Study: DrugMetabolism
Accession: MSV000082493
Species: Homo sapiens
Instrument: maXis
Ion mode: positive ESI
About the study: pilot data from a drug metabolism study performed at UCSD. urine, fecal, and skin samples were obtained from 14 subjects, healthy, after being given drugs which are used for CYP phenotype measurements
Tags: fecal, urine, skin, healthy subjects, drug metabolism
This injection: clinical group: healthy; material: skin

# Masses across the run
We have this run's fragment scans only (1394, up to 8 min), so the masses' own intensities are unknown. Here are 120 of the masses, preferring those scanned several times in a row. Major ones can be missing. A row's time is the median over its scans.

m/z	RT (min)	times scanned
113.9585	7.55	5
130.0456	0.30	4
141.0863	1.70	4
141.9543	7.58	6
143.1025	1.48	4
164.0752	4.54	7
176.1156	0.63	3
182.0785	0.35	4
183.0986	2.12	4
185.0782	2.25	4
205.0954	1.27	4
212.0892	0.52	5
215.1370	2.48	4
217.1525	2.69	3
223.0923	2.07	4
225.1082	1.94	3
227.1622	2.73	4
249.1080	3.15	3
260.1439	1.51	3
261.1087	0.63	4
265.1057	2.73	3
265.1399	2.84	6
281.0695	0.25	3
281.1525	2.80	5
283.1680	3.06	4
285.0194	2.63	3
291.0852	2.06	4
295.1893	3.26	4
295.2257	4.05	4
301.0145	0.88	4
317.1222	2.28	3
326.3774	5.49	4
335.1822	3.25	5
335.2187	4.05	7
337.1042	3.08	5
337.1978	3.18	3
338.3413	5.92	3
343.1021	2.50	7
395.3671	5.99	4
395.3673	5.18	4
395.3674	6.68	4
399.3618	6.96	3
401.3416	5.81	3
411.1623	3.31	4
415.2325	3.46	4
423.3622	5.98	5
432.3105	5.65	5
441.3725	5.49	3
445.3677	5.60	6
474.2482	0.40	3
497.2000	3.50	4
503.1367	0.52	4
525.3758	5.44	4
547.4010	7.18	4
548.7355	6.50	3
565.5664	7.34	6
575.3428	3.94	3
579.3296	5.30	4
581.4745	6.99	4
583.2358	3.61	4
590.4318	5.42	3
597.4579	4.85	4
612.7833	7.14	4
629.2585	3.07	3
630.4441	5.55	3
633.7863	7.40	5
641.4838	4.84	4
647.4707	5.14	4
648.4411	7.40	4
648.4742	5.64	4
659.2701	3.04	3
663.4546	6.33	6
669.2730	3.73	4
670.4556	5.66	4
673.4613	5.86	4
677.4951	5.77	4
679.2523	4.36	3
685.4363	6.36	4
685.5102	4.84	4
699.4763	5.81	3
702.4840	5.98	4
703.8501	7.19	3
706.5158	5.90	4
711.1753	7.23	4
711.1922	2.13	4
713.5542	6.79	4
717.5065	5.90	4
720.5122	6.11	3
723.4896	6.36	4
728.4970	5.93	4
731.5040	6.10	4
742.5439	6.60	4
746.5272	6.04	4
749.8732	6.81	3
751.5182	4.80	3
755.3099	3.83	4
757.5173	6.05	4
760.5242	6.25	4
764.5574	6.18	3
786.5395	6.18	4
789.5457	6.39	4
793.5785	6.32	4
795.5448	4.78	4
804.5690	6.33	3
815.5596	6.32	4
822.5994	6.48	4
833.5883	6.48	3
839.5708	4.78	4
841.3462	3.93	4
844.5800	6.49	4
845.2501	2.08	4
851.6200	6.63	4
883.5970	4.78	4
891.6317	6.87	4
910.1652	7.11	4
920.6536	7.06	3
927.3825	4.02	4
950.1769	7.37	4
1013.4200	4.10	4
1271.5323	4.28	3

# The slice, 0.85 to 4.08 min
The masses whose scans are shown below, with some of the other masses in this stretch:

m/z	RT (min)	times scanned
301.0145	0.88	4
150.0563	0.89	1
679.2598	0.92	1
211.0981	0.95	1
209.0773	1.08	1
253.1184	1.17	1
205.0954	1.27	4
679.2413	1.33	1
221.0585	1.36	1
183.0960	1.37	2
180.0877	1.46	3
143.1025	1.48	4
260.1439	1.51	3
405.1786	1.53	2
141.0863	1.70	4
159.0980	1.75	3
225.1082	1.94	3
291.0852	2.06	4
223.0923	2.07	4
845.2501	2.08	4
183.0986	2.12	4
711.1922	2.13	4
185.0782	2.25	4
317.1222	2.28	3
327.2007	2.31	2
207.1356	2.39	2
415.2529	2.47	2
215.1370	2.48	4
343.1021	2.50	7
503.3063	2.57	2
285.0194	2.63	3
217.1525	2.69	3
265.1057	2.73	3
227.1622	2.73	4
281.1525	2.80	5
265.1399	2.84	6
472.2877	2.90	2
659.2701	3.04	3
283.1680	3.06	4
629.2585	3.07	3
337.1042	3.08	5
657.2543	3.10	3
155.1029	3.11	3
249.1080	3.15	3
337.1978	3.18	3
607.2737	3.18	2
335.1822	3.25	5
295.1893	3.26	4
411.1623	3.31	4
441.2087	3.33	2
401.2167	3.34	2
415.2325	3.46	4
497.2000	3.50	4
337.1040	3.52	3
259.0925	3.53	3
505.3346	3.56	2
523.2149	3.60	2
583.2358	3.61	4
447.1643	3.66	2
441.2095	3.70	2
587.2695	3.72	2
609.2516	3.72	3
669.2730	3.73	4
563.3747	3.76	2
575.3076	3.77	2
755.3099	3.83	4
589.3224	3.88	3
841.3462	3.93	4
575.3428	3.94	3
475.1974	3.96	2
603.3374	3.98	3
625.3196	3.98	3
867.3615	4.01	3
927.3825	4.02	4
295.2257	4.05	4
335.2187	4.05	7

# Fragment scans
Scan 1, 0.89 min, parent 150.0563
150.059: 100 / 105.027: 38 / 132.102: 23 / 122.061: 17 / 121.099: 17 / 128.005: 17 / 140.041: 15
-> Best ion formula, uncertain: C8H8NO2+. May be an in-source fragment.

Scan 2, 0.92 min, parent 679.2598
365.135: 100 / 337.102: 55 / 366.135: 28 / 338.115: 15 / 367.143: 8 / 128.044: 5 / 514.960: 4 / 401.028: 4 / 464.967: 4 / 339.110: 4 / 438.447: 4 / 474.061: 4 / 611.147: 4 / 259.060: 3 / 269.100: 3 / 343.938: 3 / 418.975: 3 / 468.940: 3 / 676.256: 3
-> No confident formula. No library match.

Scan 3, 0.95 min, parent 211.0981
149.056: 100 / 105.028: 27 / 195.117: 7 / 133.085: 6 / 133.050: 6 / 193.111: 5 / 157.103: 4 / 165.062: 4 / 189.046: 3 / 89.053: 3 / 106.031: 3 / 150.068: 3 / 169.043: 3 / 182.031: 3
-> Composition C11H15O4+; not identified further. A better scan would help confirm this. Some main peaks are unassigned, so the spectrum may be mixed.

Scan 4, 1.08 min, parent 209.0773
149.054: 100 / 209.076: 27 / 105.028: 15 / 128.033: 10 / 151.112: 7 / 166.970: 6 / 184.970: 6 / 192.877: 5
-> Best ion formula, uncertain: C9H14NaO4+. A better scan would help confirm this. Some main peaks are unassigned, so the spectrum may be mixed.

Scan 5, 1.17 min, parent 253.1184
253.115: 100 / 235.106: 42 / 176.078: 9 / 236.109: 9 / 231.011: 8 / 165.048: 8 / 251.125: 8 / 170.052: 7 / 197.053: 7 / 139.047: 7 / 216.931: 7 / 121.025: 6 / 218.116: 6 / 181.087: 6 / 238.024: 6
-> Best ion formula, uncertain: C12H17N2O4+. A better scan would help confirm this.

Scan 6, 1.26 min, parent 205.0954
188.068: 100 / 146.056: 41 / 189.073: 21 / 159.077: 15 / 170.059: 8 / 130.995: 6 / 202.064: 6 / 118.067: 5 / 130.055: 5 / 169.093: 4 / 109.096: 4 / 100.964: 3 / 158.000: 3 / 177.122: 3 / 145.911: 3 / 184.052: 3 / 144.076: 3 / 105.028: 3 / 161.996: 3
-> Composition C11H13N2O2+; not identified further. A better scan would help confirm this.

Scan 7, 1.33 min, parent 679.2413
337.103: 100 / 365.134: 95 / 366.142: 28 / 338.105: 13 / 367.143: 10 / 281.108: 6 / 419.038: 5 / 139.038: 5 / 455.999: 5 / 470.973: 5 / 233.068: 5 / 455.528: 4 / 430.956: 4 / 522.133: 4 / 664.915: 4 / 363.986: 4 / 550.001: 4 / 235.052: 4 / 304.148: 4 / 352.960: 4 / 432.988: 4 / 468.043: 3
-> Best ion formula, uncertain: C35H35N8O5S+. A better scan would help confirm this.
Structure candidates for C35H34N8O5S [M+H]+, most likely first:
[C-]#[N+]C(=Cc1cc2c(s1)-c1ccc(N(C)CCOC(=O)NCc3ccc(COc4nc(N)nc5nc[nH]c45)cc3)cc1C2(C)C)C(=O)OC: 7%
COC(=O)C(C#N)=Cc1cc2c(s1)-c1ccc(N(C)CCOC(=O)NCc3ccc(COc4nc(N)nc5nc[nH]c45)cc3)cc1C2(C)C: 3%
something else: 90%
Fragment ions:
m/z 139.038 C7H7O3+

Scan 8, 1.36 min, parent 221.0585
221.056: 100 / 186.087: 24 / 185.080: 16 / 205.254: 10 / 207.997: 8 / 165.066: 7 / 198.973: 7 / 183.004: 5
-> Composition C10H10ClN4+; not identified further. A better scan would help confirm this.

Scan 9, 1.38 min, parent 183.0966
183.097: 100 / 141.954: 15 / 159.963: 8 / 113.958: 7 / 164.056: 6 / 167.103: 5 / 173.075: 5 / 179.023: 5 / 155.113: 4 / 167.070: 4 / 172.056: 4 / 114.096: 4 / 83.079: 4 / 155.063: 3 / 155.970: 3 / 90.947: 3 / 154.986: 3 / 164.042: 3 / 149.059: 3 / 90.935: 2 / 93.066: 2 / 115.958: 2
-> Likely inorganic or metal-containing ion. A better scan would help confirm this.

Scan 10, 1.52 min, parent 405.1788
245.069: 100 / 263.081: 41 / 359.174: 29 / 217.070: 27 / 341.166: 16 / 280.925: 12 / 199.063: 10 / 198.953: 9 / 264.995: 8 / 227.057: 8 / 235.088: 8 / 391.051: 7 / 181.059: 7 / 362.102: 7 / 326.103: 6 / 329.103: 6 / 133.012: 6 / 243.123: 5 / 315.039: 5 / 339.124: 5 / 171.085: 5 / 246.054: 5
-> Best ion formula, uncertain: C24H25N2O4+. A better scan would help confirm this.
Fragment ions:
m/z 181.059 C8H9N2O3+
m/z 235.088 C15H11N2O+
m/z 245.069 C16H9N2O+
m/z 263.081 C16H11N2O2+
m/z 341.166 C23H21N2O+ (loss of CH2O2 + H2O)
m/z 359.174 C23H23N2O2+ (loss of CH2O2)

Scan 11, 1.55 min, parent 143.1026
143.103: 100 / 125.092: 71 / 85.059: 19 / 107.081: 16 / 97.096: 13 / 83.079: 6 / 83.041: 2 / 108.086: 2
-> Best ion formula, uncertain: C6H16NaO2+. Another ion of the same compound would help confirm this.
Fragment ions:
m/z 125.092 C6H14NaO+ (loss of H2O)
m/z 143.103 precursor

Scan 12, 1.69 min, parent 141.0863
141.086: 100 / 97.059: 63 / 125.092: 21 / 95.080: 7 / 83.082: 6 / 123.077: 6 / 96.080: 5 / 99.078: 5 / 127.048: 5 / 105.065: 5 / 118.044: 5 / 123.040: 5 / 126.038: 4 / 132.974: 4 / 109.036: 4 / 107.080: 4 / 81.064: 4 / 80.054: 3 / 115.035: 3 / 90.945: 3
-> Losses from the precursor: CH2O2 to 95.080. By mass alone: 107.080 C3H11N2O2+. No confident formula. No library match.

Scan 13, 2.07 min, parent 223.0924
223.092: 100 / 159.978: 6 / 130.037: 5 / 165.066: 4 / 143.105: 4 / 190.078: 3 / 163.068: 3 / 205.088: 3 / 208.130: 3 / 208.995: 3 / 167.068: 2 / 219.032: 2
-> Best ion formula, uncertain: C10H16NaO4+. A better scan would help confirm this.

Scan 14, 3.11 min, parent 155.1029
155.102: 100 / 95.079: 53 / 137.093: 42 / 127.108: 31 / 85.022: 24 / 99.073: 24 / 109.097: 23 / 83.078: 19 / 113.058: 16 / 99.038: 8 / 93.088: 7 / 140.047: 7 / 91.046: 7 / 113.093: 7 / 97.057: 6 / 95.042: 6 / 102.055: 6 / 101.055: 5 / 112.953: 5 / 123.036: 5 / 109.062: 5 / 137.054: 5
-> Losses from the precursor: CO to 127.108, C2H2O to 113.093, CH2O2 to 109.097. No confident formula. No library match.

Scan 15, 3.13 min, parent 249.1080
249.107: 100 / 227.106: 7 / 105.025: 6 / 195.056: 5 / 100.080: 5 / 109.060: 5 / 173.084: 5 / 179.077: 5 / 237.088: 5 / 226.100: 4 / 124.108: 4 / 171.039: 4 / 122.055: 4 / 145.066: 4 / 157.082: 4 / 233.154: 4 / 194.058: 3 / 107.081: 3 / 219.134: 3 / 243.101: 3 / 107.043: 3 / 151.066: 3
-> Composition C12H18NaO4+; not identified further. Another ion of the same compound would help confirm this.

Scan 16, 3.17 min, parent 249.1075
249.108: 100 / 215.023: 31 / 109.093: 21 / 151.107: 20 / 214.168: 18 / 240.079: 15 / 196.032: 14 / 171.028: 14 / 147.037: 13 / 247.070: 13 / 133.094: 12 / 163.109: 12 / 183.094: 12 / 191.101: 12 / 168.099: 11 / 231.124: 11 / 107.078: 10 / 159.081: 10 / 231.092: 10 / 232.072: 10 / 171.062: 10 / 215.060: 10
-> Best ion formula, uncertain: C12H18NaO4+. Another ion of the same compound would help confirm this.

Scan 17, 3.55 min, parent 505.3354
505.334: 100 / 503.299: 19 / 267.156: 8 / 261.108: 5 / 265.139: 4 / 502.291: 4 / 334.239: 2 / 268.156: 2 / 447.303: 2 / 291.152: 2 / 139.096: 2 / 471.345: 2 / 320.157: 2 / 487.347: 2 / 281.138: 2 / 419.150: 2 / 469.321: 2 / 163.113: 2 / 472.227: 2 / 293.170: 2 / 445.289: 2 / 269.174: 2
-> Best ion formula, uncertain: C24H50NaO9+. Another ion of the same compound would help confirm this.

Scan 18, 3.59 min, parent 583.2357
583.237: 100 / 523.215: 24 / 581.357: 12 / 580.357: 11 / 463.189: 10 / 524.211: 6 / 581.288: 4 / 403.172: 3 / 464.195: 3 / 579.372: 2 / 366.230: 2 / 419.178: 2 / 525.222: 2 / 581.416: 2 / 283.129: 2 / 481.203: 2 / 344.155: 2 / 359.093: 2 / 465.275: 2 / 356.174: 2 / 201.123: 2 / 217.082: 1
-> Best ion formula, uncertain: C26H40NaO13+. A better scan would help confirm this.
Fragment ions:
m/z 201.123 C12H18NaO+
m/z 217.082 C11H14NaO3+
m/z 403.172 C20H28NaO7+
m/z 583.237 precursor

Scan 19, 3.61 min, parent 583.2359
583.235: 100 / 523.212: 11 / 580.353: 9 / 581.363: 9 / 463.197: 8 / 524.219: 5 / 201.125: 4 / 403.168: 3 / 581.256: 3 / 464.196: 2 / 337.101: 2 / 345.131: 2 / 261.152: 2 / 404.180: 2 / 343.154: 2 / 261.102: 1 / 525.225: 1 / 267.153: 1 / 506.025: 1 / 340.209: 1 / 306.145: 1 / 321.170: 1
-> Best ion formula, uncertain: C26H40NaO13+. A better scan would help confirm this.
Fragment ions:
m/z 267.153 C13H24NaO4+
m/z 321.170 C18H25O5+
m/z 343.154 C18H24NaO5+
m/z 345.131 C17H22NaO6+
m/z 403.168 C20H28NaO7+
m/z 523.212 C24H36NaO11+ (loss of C2H4O2)
m/z 583.235 precursor

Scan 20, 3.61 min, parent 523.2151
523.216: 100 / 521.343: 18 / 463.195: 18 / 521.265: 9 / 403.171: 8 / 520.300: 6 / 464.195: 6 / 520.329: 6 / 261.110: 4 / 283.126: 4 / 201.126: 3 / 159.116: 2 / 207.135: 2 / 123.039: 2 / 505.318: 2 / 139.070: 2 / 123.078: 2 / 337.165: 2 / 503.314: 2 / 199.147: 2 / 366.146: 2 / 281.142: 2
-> Best ion formula, uncertain: C24H36NaO11+. A better scan would help confirm this.

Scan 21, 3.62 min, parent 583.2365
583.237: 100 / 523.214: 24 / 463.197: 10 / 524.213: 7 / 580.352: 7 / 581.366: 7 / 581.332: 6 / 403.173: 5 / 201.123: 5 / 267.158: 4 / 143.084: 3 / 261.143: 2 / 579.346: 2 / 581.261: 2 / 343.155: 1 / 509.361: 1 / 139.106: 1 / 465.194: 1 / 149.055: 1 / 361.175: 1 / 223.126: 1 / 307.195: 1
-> Best ion formula, uncertain: C26H40NaO13+. A better scan would help confirm this.
Fragment ions:
m/z 149.055 C7H10NaO2+
m/z 201.123 C12H18NaO+
m/z 261.143 C14H22NaO3+
m/z 343.155 C13H27O10+
m/z 361.175 C24H25O3+
m/z 403.173 C20H28NaO7+
m/z 463.197 C24H31O9+
m/z 583.237 precursor

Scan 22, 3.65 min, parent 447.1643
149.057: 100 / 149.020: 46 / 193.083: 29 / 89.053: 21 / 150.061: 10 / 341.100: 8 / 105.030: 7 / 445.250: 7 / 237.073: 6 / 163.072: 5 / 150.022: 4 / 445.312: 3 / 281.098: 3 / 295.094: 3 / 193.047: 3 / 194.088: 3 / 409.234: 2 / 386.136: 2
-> Ion C23H27O9+, likely [M+H]+ of C23H26O9; structure open. Some main peaks are unassigned, so the spectrum may be mixed.

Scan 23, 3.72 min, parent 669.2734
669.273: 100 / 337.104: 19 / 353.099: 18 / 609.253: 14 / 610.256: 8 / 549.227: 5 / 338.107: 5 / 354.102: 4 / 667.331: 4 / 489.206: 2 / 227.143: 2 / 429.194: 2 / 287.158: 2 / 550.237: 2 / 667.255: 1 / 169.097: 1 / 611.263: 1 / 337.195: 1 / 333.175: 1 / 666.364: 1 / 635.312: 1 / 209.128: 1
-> Best ion formula, uncertain: C30H46NaO15+.
Fragment ions:
m/z 227.143 C16H19O+
m/z 287.158 C16H24NaO3+
m/z 429.194 C17H33O12+
m/z 489.206 C24H34NaO9+
m/z 669.273 precursor

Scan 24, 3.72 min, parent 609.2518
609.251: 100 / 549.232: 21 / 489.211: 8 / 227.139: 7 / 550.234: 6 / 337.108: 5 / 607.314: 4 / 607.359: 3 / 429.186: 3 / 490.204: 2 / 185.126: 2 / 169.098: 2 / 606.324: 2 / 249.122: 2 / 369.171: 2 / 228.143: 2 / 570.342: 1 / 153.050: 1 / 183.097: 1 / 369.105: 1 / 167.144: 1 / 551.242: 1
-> Best ion formula, uncertain: C28H42NaO13+.
Fragment ions:
m/z 153.050 C6H10NaO3+
m/z 183.097 C8H16NaO3+
m/z 227.139 C14H20NaO+
m/z 249.122 C16H18NaO+
m/z 369.105 C13H21O12+
m/z 369.171 C15H29O10+
m/z 429.186 C22H30NaO7+
m/z 609.251 precursor

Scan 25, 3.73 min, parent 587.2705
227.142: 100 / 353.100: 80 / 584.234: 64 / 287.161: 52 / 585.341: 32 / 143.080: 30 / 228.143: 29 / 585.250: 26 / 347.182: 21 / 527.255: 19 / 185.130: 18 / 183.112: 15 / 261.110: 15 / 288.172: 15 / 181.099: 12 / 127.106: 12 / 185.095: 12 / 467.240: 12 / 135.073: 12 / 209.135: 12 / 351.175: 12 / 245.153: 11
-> Composition C28H43O13+; not identified further. Another ion of the same compound would help confirm this. Some main peaks are unassigned, so the spectrum may be mixed.

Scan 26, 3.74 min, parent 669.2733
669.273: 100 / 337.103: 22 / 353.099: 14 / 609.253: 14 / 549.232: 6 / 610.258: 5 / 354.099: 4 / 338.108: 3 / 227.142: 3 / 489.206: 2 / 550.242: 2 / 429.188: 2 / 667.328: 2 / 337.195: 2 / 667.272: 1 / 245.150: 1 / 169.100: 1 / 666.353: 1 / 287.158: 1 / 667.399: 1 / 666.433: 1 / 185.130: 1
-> Best ion formula, uncertain: C30H46NaO15+.
Fragment ions:
m/z 169.100 C13H13+
m/z 429.188 C22H30NaO7+
m/z 489.206 C24H34NaO9+
m/z 669.273 precursor

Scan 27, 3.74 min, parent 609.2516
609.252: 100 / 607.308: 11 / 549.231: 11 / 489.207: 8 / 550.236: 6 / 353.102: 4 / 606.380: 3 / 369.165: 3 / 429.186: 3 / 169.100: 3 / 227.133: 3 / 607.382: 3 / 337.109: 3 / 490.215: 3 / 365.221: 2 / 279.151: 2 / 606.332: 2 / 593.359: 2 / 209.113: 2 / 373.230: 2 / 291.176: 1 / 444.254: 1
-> Best ion formula, uncertain: C28H42NaO13+.
Fragment ions:
m/z 169.100 C13H13+
m/z 209.113 C10H18NaO3+
m/z 291.176 C21H23O+
m/z 353.102 C11H22NaO11+
m/z 369.165 C20H26NaO5+
m/z 373.230 C21H34NaO4+
m/z 429.186 C22H30NaO7+
m/z 609.252 precursor

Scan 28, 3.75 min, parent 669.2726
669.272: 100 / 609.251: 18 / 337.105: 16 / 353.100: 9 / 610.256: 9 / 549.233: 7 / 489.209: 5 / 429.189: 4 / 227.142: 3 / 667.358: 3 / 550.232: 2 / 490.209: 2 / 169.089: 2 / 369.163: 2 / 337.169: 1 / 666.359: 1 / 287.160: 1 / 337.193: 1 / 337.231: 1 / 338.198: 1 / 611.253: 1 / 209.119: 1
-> Losses from the precursor: C2H4O2 to 609.251, C6H12O6 to 489.209. No confident formula. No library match.

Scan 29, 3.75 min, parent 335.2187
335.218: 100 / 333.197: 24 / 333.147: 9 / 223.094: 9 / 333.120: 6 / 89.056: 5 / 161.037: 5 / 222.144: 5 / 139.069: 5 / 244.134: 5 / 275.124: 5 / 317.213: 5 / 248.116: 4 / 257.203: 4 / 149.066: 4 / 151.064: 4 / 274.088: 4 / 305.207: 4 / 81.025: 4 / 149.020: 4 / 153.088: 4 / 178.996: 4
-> Best ion formula, uncertain: C20H31O4+. A better scan would help confirm this.

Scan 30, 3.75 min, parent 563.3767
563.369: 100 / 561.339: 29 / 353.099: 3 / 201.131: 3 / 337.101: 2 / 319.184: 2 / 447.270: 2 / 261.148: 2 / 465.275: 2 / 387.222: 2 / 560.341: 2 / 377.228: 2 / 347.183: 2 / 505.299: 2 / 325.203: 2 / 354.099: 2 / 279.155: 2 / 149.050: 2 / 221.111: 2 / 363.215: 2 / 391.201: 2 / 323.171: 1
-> Best ion formula, uncertain: C27H56NaO10+. Another ion of the same compound would help confirm this.

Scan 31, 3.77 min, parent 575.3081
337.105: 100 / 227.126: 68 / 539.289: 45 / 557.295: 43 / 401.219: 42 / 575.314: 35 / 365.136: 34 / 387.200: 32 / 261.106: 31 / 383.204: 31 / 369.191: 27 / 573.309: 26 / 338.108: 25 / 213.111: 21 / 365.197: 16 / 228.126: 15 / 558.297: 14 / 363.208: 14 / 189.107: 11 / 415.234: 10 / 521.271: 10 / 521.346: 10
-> Composition C28H47O12+; not identified further. Likely class: Glycerolipids.
Fragment ions:
m/z 213.111 C11H17O4+
m/z 227.126 C12H19O4+
m/z 365.197 C20H29O6+
m/z 369.191 C19H29O7+
m/z 383.204 C20H31O7+
m/z 387.200 C19H31O8+
m/z 401.219 C20H33O8+
m/z 415.234 C21H35O8+
m/z 521.271 C28H41O9+ (loss of 3 H2O)
m/z 557.295 C28H45O11+ (loss of H2O)

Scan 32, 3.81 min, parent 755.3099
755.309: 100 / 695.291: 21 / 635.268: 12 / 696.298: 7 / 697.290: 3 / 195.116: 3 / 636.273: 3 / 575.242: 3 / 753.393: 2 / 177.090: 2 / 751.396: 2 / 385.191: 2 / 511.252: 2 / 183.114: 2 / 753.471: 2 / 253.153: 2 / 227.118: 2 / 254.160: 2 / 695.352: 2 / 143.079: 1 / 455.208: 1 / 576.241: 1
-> Best ion formula, uncertain: C34H52NaO17+. A better scan would help confirm this.
Fragment ions:
m/z 177.090 C11H13O2+
m/z 195.116 C15H15+
m/z 253.153 C16H22NaO+
m/z 575.242 C28H40NaO11+
m/z 755.309 precursor

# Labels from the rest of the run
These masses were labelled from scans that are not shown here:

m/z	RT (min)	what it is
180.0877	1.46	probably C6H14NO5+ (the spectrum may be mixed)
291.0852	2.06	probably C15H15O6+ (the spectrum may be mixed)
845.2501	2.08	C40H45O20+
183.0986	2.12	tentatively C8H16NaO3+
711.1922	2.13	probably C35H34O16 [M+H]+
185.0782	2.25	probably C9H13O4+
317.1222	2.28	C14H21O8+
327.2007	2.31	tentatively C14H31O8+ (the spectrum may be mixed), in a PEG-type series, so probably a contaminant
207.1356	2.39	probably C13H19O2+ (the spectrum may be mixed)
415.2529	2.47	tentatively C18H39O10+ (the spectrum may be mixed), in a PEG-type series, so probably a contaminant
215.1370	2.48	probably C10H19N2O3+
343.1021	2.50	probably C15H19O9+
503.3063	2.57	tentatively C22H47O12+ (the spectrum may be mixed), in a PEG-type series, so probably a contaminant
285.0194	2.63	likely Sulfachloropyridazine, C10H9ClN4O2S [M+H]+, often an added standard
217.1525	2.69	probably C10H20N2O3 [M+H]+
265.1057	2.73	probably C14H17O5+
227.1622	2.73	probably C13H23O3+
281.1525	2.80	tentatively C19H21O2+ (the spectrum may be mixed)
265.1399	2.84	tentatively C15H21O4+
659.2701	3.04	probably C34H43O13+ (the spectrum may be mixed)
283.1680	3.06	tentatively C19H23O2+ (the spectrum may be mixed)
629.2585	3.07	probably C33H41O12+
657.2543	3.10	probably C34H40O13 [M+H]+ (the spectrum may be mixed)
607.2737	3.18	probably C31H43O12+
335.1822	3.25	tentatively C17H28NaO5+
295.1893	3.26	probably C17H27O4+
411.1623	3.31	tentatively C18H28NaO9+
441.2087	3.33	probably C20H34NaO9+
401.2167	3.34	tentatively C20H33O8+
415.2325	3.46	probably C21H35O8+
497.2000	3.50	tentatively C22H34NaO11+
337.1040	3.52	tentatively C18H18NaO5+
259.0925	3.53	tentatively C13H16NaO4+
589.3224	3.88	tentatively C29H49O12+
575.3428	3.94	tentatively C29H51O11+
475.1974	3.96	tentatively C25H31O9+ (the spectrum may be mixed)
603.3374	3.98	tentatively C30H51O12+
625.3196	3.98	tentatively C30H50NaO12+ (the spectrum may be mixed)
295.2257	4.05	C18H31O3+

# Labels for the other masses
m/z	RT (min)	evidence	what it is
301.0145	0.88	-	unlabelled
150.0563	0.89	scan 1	tentatively C8H8NO2+
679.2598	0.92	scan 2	unlabelled
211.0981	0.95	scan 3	probably C11H15O4+ (the spectrum may be mixed)
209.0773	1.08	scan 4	tentatively C9H14NaO4+ (the spectrum may be mixed)
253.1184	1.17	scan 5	tentatively C12H17N2O4+
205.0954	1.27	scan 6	probably C11H13N2O2+
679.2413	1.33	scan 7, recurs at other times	tentatively C35H35N8O5S+ (perhaps background, or a peak's tail)
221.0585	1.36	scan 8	probably C10H10ClN4+
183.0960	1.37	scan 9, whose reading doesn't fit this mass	unlabelled
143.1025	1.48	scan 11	tentatively C6H16NaO2+
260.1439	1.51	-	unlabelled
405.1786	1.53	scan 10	tentatively C24H25N2O4+
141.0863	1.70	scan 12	unlabelled
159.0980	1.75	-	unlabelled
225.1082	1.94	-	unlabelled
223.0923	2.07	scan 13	tentatively C10H16NaO4+
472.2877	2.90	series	likely an ethoxylated polymer, one of a series with steps of C2H4O
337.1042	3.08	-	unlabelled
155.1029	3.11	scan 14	unlabelled
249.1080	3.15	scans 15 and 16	probably C12H18NaO4+
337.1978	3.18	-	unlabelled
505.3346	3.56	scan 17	tentatively C24H50NaO9+
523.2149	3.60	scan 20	tentatively C24H36NaO11+
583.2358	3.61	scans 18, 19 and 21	tentatively C26H40NaO13+
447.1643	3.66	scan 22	probably C23H26O9 [M+H]+ (the spectrum may be mixed)
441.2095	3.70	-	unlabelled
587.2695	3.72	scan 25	probably C28H43O13+ (the spectrum may be mixed)
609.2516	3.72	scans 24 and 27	tentatively C28H42NaO13+
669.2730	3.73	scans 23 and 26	tentatively C30H46NaO15+
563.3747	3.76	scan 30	tentatively C27H56NaO10+
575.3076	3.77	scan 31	C28H47O12+
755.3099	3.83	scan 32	tentatively C34H52NaO17+
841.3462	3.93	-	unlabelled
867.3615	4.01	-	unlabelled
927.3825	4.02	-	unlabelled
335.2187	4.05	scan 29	tentatively C20H31O4+